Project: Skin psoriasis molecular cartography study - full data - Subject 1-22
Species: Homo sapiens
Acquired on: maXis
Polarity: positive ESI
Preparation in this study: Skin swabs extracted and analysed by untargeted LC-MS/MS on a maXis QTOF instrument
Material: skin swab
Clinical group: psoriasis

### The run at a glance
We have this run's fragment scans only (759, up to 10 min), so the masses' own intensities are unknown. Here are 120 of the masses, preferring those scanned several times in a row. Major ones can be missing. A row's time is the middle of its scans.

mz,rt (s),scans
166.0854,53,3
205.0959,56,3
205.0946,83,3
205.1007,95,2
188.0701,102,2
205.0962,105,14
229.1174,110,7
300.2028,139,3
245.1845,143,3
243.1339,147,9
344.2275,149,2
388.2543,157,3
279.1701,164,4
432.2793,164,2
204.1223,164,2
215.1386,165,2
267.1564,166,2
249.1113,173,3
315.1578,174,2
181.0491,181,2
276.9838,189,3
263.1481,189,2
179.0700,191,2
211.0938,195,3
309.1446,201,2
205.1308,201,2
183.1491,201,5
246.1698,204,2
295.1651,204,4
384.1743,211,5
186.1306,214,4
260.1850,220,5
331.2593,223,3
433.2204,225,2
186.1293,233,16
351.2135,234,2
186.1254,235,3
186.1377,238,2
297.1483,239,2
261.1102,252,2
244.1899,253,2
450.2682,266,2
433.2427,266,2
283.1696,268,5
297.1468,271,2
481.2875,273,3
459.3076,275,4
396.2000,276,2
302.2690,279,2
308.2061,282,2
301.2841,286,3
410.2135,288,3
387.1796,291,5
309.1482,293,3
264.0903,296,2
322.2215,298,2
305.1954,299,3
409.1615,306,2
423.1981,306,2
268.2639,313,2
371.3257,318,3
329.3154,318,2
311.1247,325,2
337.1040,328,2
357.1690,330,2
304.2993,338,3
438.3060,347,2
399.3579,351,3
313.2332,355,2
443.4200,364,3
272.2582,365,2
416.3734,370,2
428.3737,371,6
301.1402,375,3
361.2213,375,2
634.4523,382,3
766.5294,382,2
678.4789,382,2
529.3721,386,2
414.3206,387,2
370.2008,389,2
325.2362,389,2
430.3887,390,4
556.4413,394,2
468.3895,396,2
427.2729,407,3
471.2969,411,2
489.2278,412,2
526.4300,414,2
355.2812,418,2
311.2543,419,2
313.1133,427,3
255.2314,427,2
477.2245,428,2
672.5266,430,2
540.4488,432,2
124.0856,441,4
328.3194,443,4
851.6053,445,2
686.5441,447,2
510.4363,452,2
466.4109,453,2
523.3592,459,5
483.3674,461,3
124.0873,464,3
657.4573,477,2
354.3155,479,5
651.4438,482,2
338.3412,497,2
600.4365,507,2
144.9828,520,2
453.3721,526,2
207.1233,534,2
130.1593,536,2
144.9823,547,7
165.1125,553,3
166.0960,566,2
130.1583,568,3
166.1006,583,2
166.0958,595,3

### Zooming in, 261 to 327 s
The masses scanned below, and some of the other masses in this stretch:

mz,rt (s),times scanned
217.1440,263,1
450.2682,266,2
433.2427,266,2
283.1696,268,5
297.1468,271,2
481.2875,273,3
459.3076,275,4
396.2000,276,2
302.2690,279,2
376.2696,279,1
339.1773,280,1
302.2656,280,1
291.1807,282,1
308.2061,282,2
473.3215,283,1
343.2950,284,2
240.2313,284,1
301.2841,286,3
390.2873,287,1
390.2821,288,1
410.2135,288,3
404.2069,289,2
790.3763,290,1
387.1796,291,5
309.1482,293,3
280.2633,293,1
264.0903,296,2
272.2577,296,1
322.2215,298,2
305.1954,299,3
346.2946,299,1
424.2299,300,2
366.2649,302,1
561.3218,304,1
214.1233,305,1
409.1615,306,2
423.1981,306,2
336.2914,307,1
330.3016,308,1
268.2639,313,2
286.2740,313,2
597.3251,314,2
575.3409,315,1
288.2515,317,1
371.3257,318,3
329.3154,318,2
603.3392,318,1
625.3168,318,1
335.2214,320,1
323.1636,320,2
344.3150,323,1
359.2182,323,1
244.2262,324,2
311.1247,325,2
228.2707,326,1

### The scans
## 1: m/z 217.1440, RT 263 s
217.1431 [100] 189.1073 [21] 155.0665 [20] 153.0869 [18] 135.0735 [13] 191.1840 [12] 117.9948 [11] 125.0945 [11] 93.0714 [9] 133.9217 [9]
Composition C11H21O4+; not identified further. A better scan would help confirm this.

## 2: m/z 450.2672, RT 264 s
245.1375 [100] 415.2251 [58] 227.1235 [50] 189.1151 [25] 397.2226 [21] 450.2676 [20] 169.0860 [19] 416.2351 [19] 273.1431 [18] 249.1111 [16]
Composition C21H40NO9+; not identified further. A better scan would help confirm this.

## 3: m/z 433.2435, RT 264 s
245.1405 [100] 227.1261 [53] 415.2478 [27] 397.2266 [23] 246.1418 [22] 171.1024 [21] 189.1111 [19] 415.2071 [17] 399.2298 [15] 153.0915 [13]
Best ion formula, uncertain: C21H37O9+.

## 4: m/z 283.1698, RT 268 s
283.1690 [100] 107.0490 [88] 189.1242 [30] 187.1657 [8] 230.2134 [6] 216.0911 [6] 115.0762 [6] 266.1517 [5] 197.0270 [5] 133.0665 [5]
Likely formula C19H22O2 ([M+H]+, ion C19H23O2+). Confidence 0.79.
Annotated peaks:
  107.0490 C7H7O+
  115.0762 C6H11O2+
  283.1690 precursor

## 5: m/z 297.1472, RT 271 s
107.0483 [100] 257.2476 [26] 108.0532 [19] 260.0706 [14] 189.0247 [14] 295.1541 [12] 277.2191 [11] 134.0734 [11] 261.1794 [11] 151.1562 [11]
Likely formula C19H20O3 ([M+H]+, ion C19H21O3+). Much of the strong signal is not assigned to this ion.

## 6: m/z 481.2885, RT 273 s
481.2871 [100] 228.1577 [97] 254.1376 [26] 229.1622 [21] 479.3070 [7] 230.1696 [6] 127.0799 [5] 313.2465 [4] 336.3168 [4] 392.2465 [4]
Likely formula C23H42N2O7 ([M+Na]+, ion C23H42N2NaO7+). Confidence 0.73.

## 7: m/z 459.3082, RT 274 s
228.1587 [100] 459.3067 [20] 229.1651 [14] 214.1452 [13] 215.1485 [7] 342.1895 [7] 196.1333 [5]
Elutes with scan 6, and together they fit one molecule, C23H42N2O7, as [M+Na]+ there and [M+H]+ here. So this ion is probably C23H43N2O7+.
Annotated peaks:
  196.1333 C11H18NO2+
  214.1452 C11H20NO3+
  228.1587 C12H22NO3+
  342.1895 C17H28NO6+
  459.3067 precursor

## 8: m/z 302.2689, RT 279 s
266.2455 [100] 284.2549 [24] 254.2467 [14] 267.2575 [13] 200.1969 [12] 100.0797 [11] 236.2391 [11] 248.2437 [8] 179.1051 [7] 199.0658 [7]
Best ion formula, uncertain: C17H36NO3+. A better scan would help confirm this. Confidence 0.81.
Structure candidates for C17H35NO3 [M+H]+, most likely first:
  2-(1-hydroxytridecyl)pyrrolidine-3,4-diol, CCCCCCCCCCCCC(O)C1NCC(O)C1O, p=0.09
  2-dodecyl-5-(hydroxymethyl)pyrrolidine-3,4-diol, CCCCCCCCCCCCC1NC(CO)C(O)C1O, p=0.05
  2-(hydroxymethyl)-6-undecylpiperidine-3,4-diol, CCCCCCCCCCCC1CC(O)C(O)C(CO)N1, p=0.03
  none of these, p=0.83
Annotated peaks:
  254.2467 C16H32NO+
  266.2455 C17H32NO+

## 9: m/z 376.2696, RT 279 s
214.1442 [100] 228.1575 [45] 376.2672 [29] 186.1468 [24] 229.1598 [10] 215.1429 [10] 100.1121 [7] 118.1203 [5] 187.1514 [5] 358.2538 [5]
Ranked ion formulas (unconfirmed): C19H38NO6+, score 0.56. Under C19H38NO6+: assigned ions: 228.1575 C12H22NO3+, 214.1442 C11H20NO3+.

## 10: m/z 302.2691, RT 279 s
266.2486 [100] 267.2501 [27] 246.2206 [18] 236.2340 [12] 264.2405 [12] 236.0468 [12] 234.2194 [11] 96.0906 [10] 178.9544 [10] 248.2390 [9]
Best ion formula, uncertain: C17H36NO3+. A better scan would help confirm this.

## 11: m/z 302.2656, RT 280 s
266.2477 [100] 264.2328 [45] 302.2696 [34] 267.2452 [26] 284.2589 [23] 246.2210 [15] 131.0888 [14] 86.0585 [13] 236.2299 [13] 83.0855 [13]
Low-mass fragments fit 83.0855 C6H11+.

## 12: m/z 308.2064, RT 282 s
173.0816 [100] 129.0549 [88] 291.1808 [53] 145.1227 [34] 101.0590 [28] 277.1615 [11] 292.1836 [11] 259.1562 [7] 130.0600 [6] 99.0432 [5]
Likely formula C14H26O6 ([M+NH4]+, ion C14H30NO6+). Confidence 0.99.
Structure candidates for C14H26O6 [M+NH4]+, most likely first:
  CCCCOCCOCCOC(=O)CCCC(=O)OC (in silico), p=0.12
  none of these, p=0.88
Annotated peaks:
  99.0432 C5H7O2+
  101.0590 C5H9O2+
  129.0549 C6H9O3+
  145.1227 C8H17O2+
  291.1808 C14H27O6+

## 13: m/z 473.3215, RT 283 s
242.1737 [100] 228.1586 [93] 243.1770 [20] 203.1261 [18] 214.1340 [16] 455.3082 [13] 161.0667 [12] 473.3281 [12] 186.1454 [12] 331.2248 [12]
Best ion formula, uncertain: C24H45N2O7+. Confidence 0.60.
Annotated peaks:
  203.1261 C10H19O4+
  214.1340 C15H18O+•
  228.1586 C12H22NO3+
  242.1737 C13H24NO3+
  455.3082 C24H43N2O6+

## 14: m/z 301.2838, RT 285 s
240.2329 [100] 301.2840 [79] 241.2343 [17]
Likely formula C17H36N2O2 ([M+H]+, ion C17H37N2O2+). A better scan would help confirm this. Confidence 0.90.
Structure candidates for C17H36N2O2 [M+H]+, most likely first:
  lauramidopropyl dimethylamine oxide, CCCCCCCCCCCC(=O)NCCC[N+](C)(C)[O-], p=0.45
  none of these, p=0.55
Annotated peaks:
  240.2329 C15H30NO+
  301.2840 precursor

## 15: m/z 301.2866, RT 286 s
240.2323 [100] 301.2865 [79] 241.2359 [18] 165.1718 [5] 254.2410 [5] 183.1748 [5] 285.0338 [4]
Likely formula C17H36N2O2 ([M+H]+, ion C17H37N2O2+). A better scan would help confirm this. Confidence 0.90.
Structure candidates for C17H36N2O2 [M+H]+, most likely first:
  lauramidopropyl dimethylamine oxide, CCCCCCCCCCCC(=O)NCCC[N+](C)(C)[O-], p=0.45
  none of these, p=0.55
Annotated peaks:
  183.1748 C12H23O+
  240.2323 C15H30NO+
  301.2865 precursor

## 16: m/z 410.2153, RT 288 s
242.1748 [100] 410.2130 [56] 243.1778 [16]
Best ion formula, uncertain: C19H33NNaO7+. Another ion of the same compound would help confirm this. Confidence 0.68.
Annotated peaks:
  242.1748 C13H24NO3+
  410.2130 precursor

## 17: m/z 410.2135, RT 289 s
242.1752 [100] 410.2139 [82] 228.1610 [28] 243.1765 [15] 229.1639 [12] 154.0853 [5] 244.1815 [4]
Best ion formula, uncertain: C19H33NNaO7+. Another ion of the same compound would help confirm this. Confidence 0.68.
Annotated peaks:
  154.0853 C8H12NO2+
  228.1610 C12H22NO3+
  242.1752 C13H24NO3+
  410.2139 precursor

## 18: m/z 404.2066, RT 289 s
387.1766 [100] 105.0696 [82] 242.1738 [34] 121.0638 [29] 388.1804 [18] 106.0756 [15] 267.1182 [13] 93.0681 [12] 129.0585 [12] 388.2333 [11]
Best ion formula, uncertain: C22H30NO6+. A better scan would help confirm this.

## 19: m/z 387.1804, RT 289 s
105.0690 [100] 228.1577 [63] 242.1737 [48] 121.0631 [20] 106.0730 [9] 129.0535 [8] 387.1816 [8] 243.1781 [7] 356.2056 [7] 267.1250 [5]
Likely formula C22H26O6 ([M+H]+, ion C22H27O6+).

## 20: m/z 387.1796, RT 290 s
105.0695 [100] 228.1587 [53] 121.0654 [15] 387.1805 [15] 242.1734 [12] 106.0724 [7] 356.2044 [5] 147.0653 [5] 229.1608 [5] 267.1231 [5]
Likely formula C22H26O6 ([M+H]+, ion C22H27O6+). Confidence 0.81.
Structure candidates for C22H26O6 [M+H]+, most likely first:
  Cc1ccc(C2OC3COC(c4ccc(C)cc4)OC3C(C(O)CO)O2)cc1, p=0.31
  Cc1ccccc1C1OC2COC(c3ccccc3C)OC2C(C(O)CO)O1, p=0.04
  Cc1ccc(C2OCC(C(O)C(O)C3COC(c4ccc(C)cc4)O3)O2)cc1, p=0.03
  none of these, p=0.62
Annotated peaks:
  105.0695 C8H9+
  121.0654 C8H9O+
  147.0653 C6H11O4+
  267.1231 C14H19O5+
  387.1805 precursor

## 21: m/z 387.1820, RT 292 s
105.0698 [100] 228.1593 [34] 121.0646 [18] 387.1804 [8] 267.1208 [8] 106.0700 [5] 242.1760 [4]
Likely formula C22H26O6 ([M+H]+, ion C22H27O6+). Confidence 0.80.
Structure candidates for C22H26O6 [M+H]+, most likely first:
  Cc1ccc(C2OC3COC(c4ccc(C)cc4)OC3C(C(O)CO)O2)cc1, p=0.31
  Cc1ccccc1C1OC2COC(c3ccccc3C)OC2C(C(O)CO)O1, p=0.04
  Cc1ccc(C2OCC(C(O)C(O)C3COC(c4ccc(C)cc4)O3)O2)cc1, p=0.03
  none of these, p=0.62
Annotated peaks:
  105.0698 C8H9+
  121.0646 C8H9O+
  267.1208 C14H19O5+
  387.1804 precursor

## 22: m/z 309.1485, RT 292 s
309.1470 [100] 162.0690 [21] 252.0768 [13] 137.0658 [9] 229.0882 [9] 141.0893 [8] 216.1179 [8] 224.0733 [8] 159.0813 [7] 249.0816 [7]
Best ion formula, uncertain: C20H21O3+.

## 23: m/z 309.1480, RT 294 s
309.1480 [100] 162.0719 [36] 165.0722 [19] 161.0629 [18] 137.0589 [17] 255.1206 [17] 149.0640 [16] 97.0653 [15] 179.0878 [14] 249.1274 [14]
Best ion formula, uncertain: C20H21O3+. Much of the strong signal is not assigned to this ion.

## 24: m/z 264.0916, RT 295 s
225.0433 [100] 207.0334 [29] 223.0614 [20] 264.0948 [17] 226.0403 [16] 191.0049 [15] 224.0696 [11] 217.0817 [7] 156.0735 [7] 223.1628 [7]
Likely siloxane background ion. Confidence 0.95.

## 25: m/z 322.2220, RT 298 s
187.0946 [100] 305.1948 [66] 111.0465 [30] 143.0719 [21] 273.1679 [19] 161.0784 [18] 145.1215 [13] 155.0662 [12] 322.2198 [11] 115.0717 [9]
Best ion formula, uncertain: C15H32NO6+. Another ion of the same compound would help confirm this. Much of the strong signal is not assigned to this ion.

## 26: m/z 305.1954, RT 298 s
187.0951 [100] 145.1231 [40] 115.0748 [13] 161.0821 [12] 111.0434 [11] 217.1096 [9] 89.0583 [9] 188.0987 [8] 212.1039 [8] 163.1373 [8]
Likely formula C15H28O6 ([M+H]+, ion C15H29O6+). Confidence 0.92. Class: Fatty Acyls. A better scan would help confirm this.
Annotated peaks:
  111.0434 C6H7O2+
  115.0748 C6H11O2+
  145.1231 C8H17O2+
  187.0951 C9H15O4+

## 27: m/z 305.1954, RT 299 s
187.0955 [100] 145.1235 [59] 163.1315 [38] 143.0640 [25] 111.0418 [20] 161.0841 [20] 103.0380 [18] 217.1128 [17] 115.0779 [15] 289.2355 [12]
Composition C15H29O6+; not identified further. A better scan would help confirm this.

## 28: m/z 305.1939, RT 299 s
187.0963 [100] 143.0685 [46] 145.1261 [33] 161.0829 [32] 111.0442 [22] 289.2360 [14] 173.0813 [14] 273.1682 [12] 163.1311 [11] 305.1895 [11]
Likely formula C15H28O6 ([M+H]+, ion C15H29O6+). A better scan would help confirm this. Confidence 0.86.
Annotated peaks:
  111.0442 C6H7O2+
  173.0813 C8H13O4+
  187.0963 C9H15O4+
  273.1682 C14H25O5+

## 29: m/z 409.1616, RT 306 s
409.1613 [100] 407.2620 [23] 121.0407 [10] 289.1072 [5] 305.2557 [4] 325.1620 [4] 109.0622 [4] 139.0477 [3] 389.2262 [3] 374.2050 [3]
Best ion formula, uncertain: C22H26NaO6+. A better scan would help confirm this.

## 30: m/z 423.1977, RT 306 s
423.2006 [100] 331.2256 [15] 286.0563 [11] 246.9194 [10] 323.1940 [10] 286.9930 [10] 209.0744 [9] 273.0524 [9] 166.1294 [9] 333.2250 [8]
Best ion formula, uncertain: C20H32NaO8+. Another ion of the same compound would help confirm this.

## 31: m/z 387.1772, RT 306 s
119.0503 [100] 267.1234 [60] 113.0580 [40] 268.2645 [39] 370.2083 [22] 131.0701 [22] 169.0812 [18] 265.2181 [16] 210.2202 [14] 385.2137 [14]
Best ion formula, uncertain: C20H28NaO6+. Confidence 0.63.
Annotated peaks:
  113.0580 C4H10NaO2+
  119.0503 C8H7O+
  131.0701 C6H11O3+
  267.1234 C14H19O5+

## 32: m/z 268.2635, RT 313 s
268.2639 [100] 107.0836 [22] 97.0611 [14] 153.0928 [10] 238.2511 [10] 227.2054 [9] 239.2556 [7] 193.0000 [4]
Best ion formula, uncertain: C17H34NO+.

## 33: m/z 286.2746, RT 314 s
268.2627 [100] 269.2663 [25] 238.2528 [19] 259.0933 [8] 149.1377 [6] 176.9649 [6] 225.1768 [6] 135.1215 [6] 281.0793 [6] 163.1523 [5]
Composition C17H36NO2+; not identified further. A better scan would help confirm this. Confidence 0.98.
Structure candidates for C17H35NO2 [M+H]+, most likely first:
  3-hydroxy-N-methylhexadecanamide, CCCCCCCCCCCCCC(O)CC(=O)NC, p=0.10
  none of these, p=0.90
Annotated peaks:
  238.2528 C16H32N+
  268.2627 C17H34NO+

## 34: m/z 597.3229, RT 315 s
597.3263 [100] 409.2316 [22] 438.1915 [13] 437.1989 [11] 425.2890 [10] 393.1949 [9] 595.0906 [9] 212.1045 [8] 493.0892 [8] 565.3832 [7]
Best ion formula, uncertain: C29H50NaO11+. A better scan would help confirm this.

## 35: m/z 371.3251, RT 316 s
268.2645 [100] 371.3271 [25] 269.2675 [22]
Best ion formula, uncertain: C21H43N2O3+. Confidence 0.77.
Annotated peaks:
  268.2645 C17H34NO+
  371.3271 precursor

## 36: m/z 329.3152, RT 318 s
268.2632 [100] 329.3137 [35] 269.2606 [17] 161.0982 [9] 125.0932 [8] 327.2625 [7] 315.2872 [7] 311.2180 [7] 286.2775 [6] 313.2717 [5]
Best ion formula, uncertain: C19H41N2O2+. Confidence 0.63.
Structure candidates for C19H40N2O2 [M+H]+, most likely first:
  N,N-dimethyl-3-(tetradecanoylamino)propan-1-amine oxide, CCCCCCCCCCCCCC(=O)NCCC[N+](C)(C)[O-], p=0.17
  none of these, p=0.83
Annotated peaks:
  268.2632 C17H34NO+
  329.3137 precursor

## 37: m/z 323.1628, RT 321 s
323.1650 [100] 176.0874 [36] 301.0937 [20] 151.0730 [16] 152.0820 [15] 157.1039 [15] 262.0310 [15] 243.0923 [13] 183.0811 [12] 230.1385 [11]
Best ion formula, uncertain: C21H23O3+. A better scan would help confirm this. Much of the strong signal is not assigned to this ion.

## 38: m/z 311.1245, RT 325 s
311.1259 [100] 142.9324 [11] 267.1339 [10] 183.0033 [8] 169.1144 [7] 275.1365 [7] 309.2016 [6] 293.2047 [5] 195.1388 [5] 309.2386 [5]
Losses from the precursor: CO2 to 267.1339.

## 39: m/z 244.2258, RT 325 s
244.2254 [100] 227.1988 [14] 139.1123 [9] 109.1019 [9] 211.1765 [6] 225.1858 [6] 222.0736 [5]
Best ion formula, uncertain: C14H30NO2+.

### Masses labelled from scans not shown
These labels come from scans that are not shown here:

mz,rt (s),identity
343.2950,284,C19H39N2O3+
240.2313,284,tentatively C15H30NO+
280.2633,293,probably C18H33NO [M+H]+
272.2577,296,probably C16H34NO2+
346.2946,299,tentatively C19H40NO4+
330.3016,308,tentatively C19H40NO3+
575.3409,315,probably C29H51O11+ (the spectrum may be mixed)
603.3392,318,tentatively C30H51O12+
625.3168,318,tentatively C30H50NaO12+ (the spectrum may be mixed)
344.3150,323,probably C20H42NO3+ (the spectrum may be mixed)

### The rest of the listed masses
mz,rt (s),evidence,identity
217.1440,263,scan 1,probably C11H21O4+
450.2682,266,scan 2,probably C21H40NO9+
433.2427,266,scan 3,tentatively C21H37O9+
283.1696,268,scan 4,probably C19H22O2 [M+H]+
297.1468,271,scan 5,probably C19H20O3 [M+H]+ (the spectrum may be mixed)
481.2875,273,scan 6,probably C23H42N2O7 [M+Na]+
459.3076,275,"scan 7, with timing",probably [M+H]+ of the molecule that gives 481.2875 (C23H42N2O7)
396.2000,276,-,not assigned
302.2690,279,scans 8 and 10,tentatively C17H36NO3+
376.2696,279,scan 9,not assigned
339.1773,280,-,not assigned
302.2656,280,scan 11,not assigned
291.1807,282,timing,probably [M+H]+ of the molecule that gives 308.2061 (C14H26O6)
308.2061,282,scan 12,probably C14H26O6 [M+NH4]+
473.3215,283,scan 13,tentatively C24H45N2O7+
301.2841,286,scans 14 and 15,probably C17H36N2O2 [M+H]+
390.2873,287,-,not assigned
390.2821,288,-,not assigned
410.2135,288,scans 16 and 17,tentatively C19H33NNaO7+
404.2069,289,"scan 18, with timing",probably [M+NH4]+ of the molecule that gives 387.1796 (C22H26O6)
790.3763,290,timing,probably [2M+NH4]+ of the molecule that gives 387.1796 (C22H26O6)
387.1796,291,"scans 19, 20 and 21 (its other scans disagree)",probably C22H26O6 [M+H]+
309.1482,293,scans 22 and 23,tentatively C20H21O3+
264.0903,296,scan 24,probably a siloxane background ion
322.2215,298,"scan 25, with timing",probably [M+NH4]+ of the molecule that gives 305.1954 (C15H28O6)
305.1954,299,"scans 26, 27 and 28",probably C15H28O6 [M+H]+
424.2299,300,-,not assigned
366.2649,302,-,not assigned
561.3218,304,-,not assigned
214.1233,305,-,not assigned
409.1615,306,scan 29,tentatively C22H26NaO6+
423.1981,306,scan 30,tentatively C20H32NaO8+
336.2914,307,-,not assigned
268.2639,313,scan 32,tentatively C17H34NO+
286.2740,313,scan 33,probably C17H36NO2+
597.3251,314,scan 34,tentatively C29H50NaO11+
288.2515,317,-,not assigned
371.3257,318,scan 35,tentatively C21H43N2O3+
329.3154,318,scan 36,tentatively C19H41N2O2+
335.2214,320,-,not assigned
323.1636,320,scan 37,tentatively C21H23O3+ (the spectrum may be mixed)
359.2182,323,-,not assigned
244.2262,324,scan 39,tentatively C14H30NO2+
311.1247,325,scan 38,not assigned
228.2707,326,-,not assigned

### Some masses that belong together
- At 273 s, 2 masses probably come from one molecule, C23H42N2O7: 481.2875 [M+Na]+ and 459.3076 [M+H]+.
- At 282 s, 2 masses probably come from one molecule, C14H26O6: 308.2061 [M+NH4]+ and 291.1807 [M+H]+.
- At 291 s, 3 masses probably come from one molecule, C22H26O6: 387.1796 [M+H]+, 404.2069 [M+NH4]+ and 790.3763 [2M+NH4]+.
- At 299 s, 2 masses probably come from one molecule, C15H28O6: 305.1954 [M+H]+ and 322.2215 [M+NH4]+.